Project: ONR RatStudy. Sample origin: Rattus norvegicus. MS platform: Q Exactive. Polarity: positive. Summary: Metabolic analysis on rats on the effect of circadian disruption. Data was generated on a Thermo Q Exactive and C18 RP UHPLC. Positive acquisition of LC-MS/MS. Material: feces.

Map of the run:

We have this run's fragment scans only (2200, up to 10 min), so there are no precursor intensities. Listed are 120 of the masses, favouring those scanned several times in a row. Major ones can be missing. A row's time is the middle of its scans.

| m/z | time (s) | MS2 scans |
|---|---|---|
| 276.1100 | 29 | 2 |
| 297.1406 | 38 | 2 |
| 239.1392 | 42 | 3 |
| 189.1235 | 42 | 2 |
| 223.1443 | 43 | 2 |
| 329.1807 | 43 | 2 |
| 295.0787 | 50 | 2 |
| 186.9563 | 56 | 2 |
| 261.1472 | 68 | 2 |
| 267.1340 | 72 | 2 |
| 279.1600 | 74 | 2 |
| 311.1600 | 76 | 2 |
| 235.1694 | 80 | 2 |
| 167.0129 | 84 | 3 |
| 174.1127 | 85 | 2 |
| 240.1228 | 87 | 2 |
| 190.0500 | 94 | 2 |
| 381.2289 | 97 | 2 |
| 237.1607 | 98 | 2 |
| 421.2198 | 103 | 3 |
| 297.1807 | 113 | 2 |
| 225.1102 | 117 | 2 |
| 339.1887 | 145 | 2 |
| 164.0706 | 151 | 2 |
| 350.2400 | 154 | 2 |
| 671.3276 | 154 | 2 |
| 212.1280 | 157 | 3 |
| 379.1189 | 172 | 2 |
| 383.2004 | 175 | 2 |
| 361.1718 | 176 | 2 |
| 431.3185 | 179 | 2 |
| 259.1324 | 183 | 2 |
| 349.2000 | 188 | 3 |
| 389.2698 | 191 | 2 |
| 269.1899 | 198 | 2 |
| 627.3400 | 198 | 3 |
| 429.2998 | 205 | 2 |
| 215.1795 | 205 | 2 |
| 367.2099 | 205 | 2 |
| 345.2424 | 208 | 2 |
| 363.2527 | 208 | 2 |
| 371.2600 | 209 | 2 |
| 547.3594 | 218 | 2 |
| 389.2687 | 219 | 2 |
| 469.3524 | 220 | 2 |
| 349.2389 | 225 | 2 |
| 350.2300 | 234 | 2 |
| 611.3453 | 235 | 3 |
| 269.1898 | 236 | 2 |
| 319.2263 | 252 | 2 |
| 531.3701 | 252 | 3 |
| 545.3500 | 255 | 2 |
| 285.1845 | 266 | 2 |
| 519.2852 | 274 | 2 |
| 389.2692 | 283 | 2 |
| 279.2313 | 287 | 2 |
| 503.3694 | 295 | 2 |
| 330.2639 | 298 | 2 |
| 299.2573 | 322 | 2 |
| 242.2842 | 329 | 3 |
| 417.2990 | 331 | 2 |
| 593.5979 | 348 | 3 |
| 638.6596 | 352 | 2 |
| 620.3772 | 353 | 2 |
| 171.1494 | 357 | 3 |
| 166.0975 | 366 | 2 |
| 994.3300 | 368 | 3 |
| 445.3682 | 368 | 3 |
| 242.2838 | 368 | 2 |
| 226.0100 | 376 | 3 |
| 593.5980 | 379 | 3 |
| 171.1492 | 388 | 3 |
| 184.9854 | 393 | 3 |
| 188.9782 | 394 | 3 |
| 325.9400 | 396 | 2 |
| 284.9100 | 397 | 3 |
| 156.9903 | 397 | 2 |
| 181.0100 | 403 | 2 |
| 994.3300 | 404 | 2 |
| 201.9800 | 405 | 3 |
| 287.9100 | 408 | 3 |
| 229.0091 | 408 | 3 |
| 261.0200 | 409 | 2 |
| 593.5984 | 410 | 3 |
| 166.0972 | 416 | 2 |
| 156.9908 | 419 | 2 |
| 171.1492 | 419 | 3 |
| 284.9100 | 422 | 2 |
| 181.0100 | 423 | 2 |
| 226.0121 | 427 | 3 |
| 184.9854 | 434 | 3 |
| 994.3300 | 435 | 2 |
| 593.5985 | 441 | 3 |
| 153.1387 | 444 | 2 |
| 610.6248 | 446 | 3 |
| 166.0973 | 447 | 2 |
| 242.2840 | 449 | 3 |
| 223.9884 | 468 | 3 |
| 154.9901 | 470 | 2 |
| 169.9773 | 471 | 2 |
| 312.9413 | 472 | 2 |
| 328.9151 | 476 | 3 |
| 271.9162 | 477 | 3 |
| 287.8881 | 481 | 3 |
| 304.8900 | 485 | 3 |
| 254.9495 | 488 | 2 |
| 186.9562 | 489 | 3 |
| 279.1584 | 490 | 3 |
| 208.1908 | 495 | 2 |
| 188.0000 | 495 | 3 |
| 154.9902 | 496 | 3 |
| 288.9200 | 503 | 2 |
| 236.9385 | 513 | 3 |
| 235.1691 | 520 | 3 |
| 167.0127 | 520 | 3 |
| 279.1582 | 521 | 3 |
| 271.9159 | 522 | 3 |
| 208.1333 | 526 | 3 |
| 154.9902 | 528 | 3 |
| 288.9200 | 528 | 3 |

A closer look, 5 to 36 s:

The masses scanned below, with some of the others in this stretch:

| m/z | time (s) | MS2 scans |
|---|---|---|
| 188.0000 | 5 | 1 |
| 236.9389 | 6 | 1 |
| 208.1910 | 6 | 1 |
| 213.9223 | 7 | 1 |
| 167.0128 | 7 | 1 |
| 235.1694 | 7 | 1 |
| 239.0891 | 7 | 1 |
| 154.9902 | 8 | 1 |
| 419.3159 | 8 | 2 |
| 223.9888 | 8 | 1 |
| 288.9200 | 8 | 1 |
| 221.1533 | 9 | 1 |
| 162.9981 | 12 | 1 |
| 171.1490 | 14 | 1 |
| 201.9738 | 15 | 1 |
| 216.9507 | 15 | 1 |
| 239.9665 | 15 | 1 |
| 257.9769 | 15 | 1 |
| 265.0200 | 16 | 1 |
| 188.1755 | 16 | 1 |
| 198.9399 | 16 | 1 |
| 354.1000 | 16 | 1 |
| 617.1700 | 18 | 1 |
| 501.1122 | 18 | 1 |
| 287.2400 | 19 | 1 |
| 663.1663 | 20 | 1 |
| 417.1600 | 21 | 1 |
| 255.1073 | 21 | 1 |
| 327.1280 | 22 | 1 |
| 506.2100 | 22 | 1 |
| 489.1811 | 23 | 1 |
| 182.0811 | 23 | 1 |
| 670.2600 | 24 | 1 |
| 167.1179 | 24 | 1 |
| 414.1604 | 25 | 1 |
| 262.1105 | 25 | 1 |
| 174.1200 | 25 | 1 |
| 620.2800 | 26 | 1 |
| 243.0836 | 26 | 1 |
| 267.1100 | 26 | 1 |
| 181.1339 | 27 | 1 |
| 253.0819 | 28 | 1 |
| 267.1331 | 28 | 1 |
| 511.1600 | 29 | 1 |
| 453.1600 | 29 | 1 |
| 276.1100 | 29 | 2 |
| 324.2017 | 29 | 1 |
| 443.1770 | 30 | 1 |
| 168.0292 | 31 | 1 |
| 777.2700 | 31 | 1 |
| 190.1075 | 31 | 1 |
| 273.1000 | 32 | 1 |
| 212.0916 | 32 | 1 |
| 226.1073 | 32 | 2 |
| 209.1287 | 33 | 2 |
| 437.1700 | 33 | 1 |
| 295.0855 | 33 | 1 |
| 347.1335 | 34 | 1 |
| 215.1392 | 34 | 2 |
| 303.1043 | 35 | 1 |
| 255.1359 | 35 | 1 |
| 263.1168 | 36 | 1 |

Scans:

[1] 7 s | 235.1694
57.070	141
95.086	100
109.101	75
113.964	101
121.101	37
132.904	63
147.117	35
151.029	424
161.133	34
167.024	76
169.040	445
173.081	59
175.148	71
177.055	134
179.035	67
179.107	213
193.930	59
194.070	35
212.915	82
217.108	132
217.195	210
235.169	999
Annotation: Ion C15H23O2+, likely [M+H]+ of C15H22O2; structure open.

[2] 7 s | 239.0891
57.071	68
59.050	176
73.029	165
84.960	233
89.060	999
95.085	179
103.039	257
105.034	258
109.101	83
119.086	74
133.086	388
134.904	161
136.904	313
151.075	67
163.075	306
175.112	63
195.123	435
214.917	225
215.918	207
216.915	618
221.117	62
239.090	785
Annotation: Tentatively Lactone G (AA-DEG), O=C1CCCCC(=O)OCCOCCO1 (C10H16O5, [M+Na]+). This ion alone may not settle the call. Estimated probability 0.69.
Fragment ions: 57.071 C4H9+ | 59.050 C3H7O+ | 73.029 C3H5O2+ | 89.060 C4H9O2+ | 95.085 C7H11+ | 103.039 C4H7O3+ | 105.034 C7H5O+ | 109.101 C8H13+ | 119.086 C9H11+ | 133.086 C6H13O3+ | 151.075 C9H11O2+ | 163.075 C10H11O2+ | 239.090 precursor

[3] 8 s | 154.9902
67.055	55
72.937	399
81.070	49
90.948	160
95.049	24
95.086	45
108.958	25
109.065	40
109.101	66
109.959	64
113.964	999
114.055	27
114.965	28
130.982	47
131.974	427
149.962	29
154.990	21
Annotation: Reads as inorganic or metal-containing ion. Estimated probability 0.80.

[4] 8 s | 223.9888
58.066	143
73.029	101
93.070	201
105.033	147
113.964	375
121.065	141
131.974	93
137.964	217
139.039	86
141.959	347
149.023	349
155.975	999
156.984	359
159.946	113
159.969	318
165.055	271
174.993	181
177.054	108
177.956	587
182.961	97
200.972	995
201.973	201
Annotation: Reads as inorganic or metal-containing ion. Estimated probability 0.80.

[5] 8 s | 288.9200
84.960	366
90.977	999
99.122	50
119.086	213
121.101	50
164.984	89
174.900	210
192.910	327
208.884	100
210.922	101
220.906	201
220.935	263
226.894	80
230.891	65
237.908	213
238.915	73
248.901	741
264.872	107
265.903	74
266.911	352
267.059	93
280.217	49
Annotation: Reads as inorganic or metal-containing ion. Estimated probability 0.80.

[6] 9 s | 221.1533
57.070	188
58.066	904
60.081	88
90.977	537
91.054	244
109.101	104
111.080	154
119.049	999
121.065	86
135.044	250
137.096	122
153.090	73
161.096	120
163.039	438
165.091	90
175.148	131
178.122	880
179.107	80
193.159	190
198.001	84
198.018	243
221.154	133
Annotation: Ion C14H21O2+, likely [M+H]+ of C14H20O2; structure open. Some main peaks are unassigned, so the spectrum may be mixed.

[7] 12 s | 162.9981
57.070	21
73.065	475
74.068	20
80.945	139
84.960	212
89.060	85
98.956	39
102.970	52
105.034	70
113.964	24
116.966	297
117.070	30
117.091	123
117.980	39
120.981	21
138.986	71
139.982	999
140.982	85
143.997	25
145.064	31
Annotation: Reads as inorganic or metal-containing ion. Estimated probability 0.80.

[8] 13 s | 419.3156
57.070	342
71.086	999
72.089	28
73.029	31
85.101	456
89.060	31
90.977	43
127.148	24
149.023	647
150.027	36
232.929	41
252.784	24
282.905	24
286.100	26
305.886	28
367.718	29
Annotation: Ion C26H43O4+, likely [M+H]+ of C26H42O4; structure open. Estimated probability 0.97. Class: Benzene and substituted derivatives.
Fragment ions: 57.070 C4H9+ | 71.086 C5H11+ | 85.101 C6H13+ | 149.023 C8H5O3+

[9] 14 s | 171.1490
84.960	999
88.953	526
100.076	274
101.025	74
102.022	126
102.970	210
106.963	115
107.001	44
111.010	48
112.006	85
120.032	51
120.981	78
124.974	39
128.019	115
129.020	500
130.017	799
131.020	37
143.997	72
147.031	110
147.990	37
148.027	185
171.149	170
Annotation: Tentative composition C9H19N2O+. This scan alone may not settle the call. Some main peaks are unassigned, so the spectrum may be mixed.

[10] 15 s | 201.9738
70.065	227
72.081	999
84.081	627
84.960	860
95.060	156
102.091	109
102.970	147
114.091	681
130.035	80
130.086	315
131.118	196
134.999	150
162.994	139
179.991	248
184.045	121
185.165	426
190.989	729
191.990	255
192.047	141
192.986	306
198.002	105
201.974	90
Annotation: Unassigned.

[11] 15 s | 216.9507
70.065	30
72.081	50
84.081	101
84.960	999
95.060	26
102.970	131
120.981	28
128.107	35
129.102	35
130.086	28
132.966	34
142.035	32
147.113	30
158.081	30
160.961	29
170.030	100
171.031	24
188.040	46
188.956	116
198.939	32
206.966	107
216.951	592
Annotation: Mass differences fit CO to 188.956.

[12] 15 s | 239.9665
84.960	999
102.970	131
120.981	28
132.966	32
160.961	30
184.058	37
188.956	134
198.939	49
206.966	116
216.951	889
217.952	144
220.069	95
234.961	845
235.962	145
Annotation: Reads as inorganic or metal-containing ion. Estimated probability 0.80.

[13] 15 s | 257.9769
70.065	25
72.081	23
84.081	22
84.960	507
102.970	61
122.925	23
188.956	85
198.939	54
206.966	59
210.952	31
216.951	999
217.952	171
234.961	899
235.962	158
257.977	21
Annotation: Reads as inorganic or metal-containing ion. Estimated probability 0.80.

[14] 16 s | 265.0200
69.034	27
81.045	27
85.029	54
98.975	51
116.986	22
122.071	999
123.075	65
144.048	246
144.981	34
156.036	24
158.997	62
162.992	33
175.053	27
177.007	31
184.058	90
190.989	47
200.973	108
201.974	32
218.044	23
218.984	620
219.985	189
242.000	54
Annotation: Reads as inorganic or metal-containing ion. This scan alone may not settle the call. Estimated probability 0.78.

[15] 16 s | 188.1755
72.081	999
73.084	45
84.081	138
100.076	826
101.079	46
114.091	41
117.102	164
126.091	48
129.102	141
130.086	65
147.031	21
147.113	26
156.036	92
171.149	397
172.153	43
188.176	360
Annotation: Neutral formula C9H21N3O ([M+H]+); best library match N1-Acetylspermidine, SMILES CC(=O)NCCCNCCCCN.
Fragment ions: 72.081 C4H10N+ | 84.081 C5H10N+ | 100.076 C5H10NO+ (C4H12N2 lost) | 114.091 C6H12NO+ (C3H10N2 lost) | 117.102 C5H13N2O+ (C4H9N lost) | 129.102 C6H13N2O+ (C3H9N lost) | 171.149 C9H19N2O+ (NH3 lost) | 188.176 precursor

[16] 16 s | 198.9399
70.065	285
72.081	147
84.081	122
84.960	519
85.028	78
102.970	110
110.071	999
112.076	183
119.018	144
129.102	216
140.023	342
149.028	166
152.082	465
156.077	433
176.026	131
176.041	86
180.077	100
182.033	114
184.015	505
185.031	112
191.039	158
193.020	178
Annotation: Not annotated.

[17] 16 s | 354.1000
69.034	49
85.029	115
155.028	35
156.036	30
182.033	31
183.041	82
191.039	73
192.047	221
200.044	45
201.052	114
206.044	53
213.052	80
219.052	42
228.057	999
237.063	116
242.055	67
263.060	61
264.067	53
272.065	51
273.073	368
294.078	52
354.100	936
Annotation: Mass differences fit C6H10O5 to 192.047. Fragments with one fitting formula: 85.029 C4H5O2+.

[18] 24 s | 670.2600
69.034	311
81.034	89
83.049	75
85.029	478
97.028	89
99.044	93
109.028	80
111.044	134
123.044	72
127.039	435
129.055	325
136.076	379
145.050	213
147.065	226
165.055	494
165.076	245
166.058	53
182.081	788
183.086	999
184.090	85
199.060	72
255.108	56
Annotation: Ion C27H44NO18+, likely [M+H]+ of C27H43NO18; structure open. Estimated probability 0.78.
Fragment ions: 69.034 C4H5O+ | 81.034 C5H5O+ | 83.049 C5H7O+ | 85.029 C4H5O2+ | 97.028 C5H5O2+ | 99.044 C5H7O2+ | 109.028 C6H5O2+ | 111.044 C6H7O2+ | 123.044 C7H7O2+ | 127.039 C6H7O3+ | 129.055 C6H9O3+ | 136.076 C8H10NO+ | 145.050 C6H9O4+ | 147.065 C6H11O4+ | 165.055 C9H9O3+ | 165.076 C6H13O5+ | 182.081 C9H12NO3+ | 183.086 C6H15O6+ | 199.060 C9H11O5+ | 255.108 C9H19O8+

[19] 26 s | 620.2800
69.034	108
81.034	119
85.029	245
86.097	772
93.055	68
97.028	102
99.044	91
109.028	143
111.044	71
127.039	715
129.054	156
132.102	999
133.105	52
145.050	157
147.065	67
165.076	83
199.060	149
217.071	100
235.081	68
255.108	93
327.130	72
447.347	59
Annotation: Tentative composition C24H46NO17+. Estimated probability 0.74.
Fragment ions: 69.034 C4H5O+ | 81.034 C5H5O+ | 85.029 C4H5O2+ | 86.097 C5H12N+ | 93.055 C3H9O3+ | 97.028 C5H5O2+ | 99.044 C5H7O2+ | 109.028 C6H5O2+ | 111.044 C6H7O2+ | 127.039 C6H7O3+ | 129.054 C6H9O3+ | 132.102 C6H14NO2+ | 145.050 C6H9O4+ | 147.065 C6H11O4+ | 165.076 C6H13O5+ | 199.060 C9H11O5+ | 217.071 C9H13O6+ | 235.081 C9H15O7+ | 255.108 C9H19O8+ | 327.130 C12H23O10+

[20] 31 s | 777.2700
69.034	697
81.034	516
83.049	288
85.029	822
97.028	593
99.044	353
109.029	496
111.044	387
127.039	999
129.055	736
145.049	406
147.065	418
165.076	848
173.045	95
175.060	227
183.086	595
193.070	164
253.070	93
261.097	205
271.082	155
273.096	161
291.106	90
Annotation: Fragments with one fitting formula: 85.029 C4H5O2+.

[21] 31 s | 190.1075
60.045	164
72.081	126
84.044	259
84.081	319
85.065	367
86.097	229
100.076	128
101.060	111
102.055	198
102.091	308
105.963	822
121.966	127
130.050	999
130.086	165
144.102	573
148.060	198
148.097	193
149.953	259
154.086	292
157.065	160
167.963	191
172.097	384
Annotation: Ion formula C8H16NO4+; adduct and structure open. Estimated probability 1.00.
Fragment ions: 60.045 C2H6NO+ | 72.081 C4H10N+ | 84.044 C4H6NO+ | 84.081 C5H10N+ | 85.065 C5H9O+ | 86.097 C5H12N+ | 100.076 C5H10NO+ (C3H6O3 lost) | 101.060 C5H9O2+ (C3H7NO2 lost) | 102.055 C4H8NO2+ (C4H8O2 lost) | 102.091 C5H12NO+ (C3H4O3 lost) | 130.050 C5H8NO3+ (C3H8O lost) | 130.086 C6H12NO2+ (C2H4O2 lost) | 144.102 C7H14NO2+ (CH2O2 lost) | 148.060 C5H10NO4+ (C3H6 lost) | 148.097 C6H14NO3+ (C2H2O lost) | 154.086 C8H12NO2+ (2 H2O lost) | 172.097 C8H14NO3+ (H2O lost)

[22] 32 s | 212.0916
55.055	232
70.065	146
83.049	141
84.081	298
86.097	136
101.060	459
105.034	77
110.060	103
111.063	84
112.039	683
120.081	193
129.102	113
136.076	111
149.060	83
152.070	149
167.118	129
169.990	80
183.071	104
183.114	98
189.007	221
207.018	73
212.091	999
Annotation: Tentative composition C10H14NO4+. Estimated probability 0.53.
Fragment ions: 55.055 C4H7+ | 70.065 C4H8N+ | 83.049 C5H7O+ | 84.081 C5H10N+ | 101.060 C5H9O2+ | 105.034 C7H5O+ | 110.060 C6H8NO+ | 112.039 C5H6NO2+ | 120.081 C8H10N+ (C2H4O4 lost) | 136.076 C8H10NO+ (C2H4O3 lost) | 149.060 C9H9O2+ (CH5NO2 lost) | 152.070 C8H10NO2+ (C2H4O2 lost) | 212.091 precursor

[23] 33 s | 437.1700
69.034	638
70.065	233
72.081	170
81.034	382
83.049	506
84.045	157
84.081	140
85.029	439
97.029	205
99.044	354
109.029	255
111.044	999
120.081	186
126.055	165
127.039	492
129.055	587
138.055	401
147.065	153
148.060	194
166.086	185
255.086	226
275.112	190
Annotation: Formula candidates: C24H25N2O6+ 0.19. Fragments with one fitting formula: 120.081 C8H10N+, 85.029 C4H5O2+, 84.081 C5H10N+, 84.045 C4H6NO+, 72.081 C4H10N+, 70.065 C4H8N+. Often a marker: 120.081 (phenylalanine immonium), 84.045 (glutamate or glutamine fragment), 70.065 (proline immonium); isomers are possible.

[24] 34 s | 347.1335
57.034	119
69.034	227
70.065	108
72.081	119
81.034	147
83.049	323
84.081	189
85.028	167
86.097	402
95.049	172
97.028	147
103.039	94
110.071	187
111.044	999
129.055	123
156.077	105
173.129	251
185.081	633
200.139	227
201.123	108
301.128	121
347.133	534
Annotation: Mass differences fit CH2O2 to 301.128, C6H10O5 to 185.081. Fragments with one fitting formula: 103.039 C4H7O3+, 86.097 C5H12N+, 85.028 C4H5O2+, 84.081 C5H10N+, 72.081 C4H10N+, 70.065 C4H8N+, 57.034 C3H5O+. Often a marker: 86.097 (leucine or isoleucine immonium), 84.081 (lysine or pipecolate immonium); isomers are possible.

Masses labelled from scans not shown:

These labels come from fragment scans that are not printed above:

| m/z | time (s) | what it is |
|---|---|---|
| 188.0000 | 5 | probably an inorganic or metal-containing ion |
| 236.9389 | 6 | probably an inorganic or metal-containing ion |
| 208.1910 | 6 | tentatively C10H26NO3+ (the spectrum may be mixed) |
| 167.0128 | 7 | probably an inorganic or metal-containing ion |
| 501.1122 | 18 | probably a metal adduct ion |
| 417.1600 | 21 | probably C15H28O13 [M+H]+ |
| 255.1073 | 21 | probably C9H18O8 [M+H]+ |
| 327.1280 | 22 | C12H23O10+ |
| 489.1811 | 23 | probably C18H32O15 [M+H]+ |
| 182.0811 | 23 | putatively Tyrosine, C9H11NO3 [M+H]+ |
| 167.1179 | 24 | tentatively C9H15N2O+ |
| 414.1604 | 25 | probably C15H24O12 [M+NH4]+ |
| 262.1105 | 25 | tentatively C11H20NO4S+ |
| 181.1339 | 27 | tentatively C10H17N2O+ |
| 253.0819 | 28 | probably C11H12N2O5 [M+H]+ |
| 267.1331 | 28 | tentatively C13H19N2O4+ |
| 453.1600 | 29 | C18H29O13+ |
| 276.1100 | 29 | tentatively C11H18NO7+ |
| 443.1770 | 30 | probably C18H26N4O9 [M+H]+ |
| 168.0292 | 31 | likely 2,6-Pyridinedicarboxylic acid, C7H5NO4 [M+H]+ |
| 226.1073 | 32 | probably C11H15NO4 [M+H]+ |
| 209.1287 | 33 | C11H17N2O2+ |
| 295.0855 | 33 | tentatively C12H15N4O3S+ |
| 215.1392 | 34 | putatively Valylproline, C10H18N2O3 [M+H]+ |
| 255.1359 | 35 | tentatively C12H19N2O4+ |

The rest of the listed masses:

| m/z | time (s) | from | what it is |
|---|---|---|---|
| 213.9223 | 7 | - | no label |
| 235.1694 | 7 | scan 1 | probably C15H22O2 [M+H]+ |
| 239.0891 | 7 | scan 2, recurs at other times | tentatively Lactone G (AA-DEG), C10H16O5 [M+Na]+, usually a lab contaminant (perhaps background, or a peak's tail) |
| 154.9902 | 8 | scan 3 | probably an inorganic or metal-containing ion |
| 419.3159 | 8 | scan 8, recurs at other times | probably C26H42O4 [M+H]+ (perhaps background, or a peak's tail) |
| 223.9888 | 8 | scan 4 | probably an inorganic or metal-containing ion |
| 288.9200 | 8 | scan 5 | probably an inorganic or metal-containing ion |
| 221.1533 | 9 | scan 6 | probably C14H20O2 [M+H]+ (the spectrum may be mixed) |
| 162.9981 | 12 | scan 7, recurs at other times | probably an inorganic or metal-containing ion (perhaps background, or a peak's tail) |
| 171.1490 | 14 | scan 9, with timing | probably [M+H-NH3]+ of the molecule that gives 188.1755 (putatively N1-Acetylspermidine) |
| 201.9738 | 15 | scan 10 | no label |
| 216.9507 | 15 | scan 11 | no label |
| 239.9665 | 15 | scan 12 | probably an inorganic or metal-containing ion |
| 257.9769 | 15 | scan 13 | probably an inorganic or metal-containing ion |
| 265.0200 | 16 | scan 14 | probably an inorganic or metal-containing ion |
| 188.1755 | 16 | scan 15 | putatively N1-Acetylspermidine, C9H21N3O [M+H]+ |
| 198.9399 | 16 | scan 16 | no label |
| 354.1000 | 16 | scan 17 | no label |
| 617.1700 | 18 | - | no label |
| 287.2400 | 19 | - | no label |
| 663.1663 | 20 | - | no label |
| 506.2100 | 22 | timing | probably [M+NH4]+ of the molecule that gives 489.1811 (C18H32O15) |
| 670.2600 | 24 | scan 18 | probably C27H43NO18 [M+H]+ |
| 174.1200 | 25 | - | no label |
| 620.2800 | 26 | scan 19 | tentatively C24H46NO17+ |
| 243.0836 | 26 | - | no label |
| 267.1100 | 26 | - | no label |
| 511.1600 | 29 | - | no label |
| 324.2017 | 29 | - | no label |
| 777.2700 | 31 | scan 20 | no label |
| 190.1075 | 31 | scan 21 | C8H16NO4+ |
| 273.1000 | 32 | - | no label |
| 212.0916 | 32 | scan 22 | tentatively C10H14NO4+ |
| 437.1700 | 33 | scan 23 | no label |
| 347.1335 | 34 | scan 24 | no label |
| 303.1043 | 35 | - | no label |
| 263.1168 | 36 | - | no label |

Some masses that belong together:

- At 16 s, 2 masses probably come from one molecule, putatively N1-Acetylspermidine (C9H21N3O): 188.1755 [M+H]+ and 171.1490 [M+H-NH3]+.
- At 23 s, 2 masses probably come from one molecule, C18H32O15: 489.1811 [M+H]+ and 506.2100 [M+NH4]+.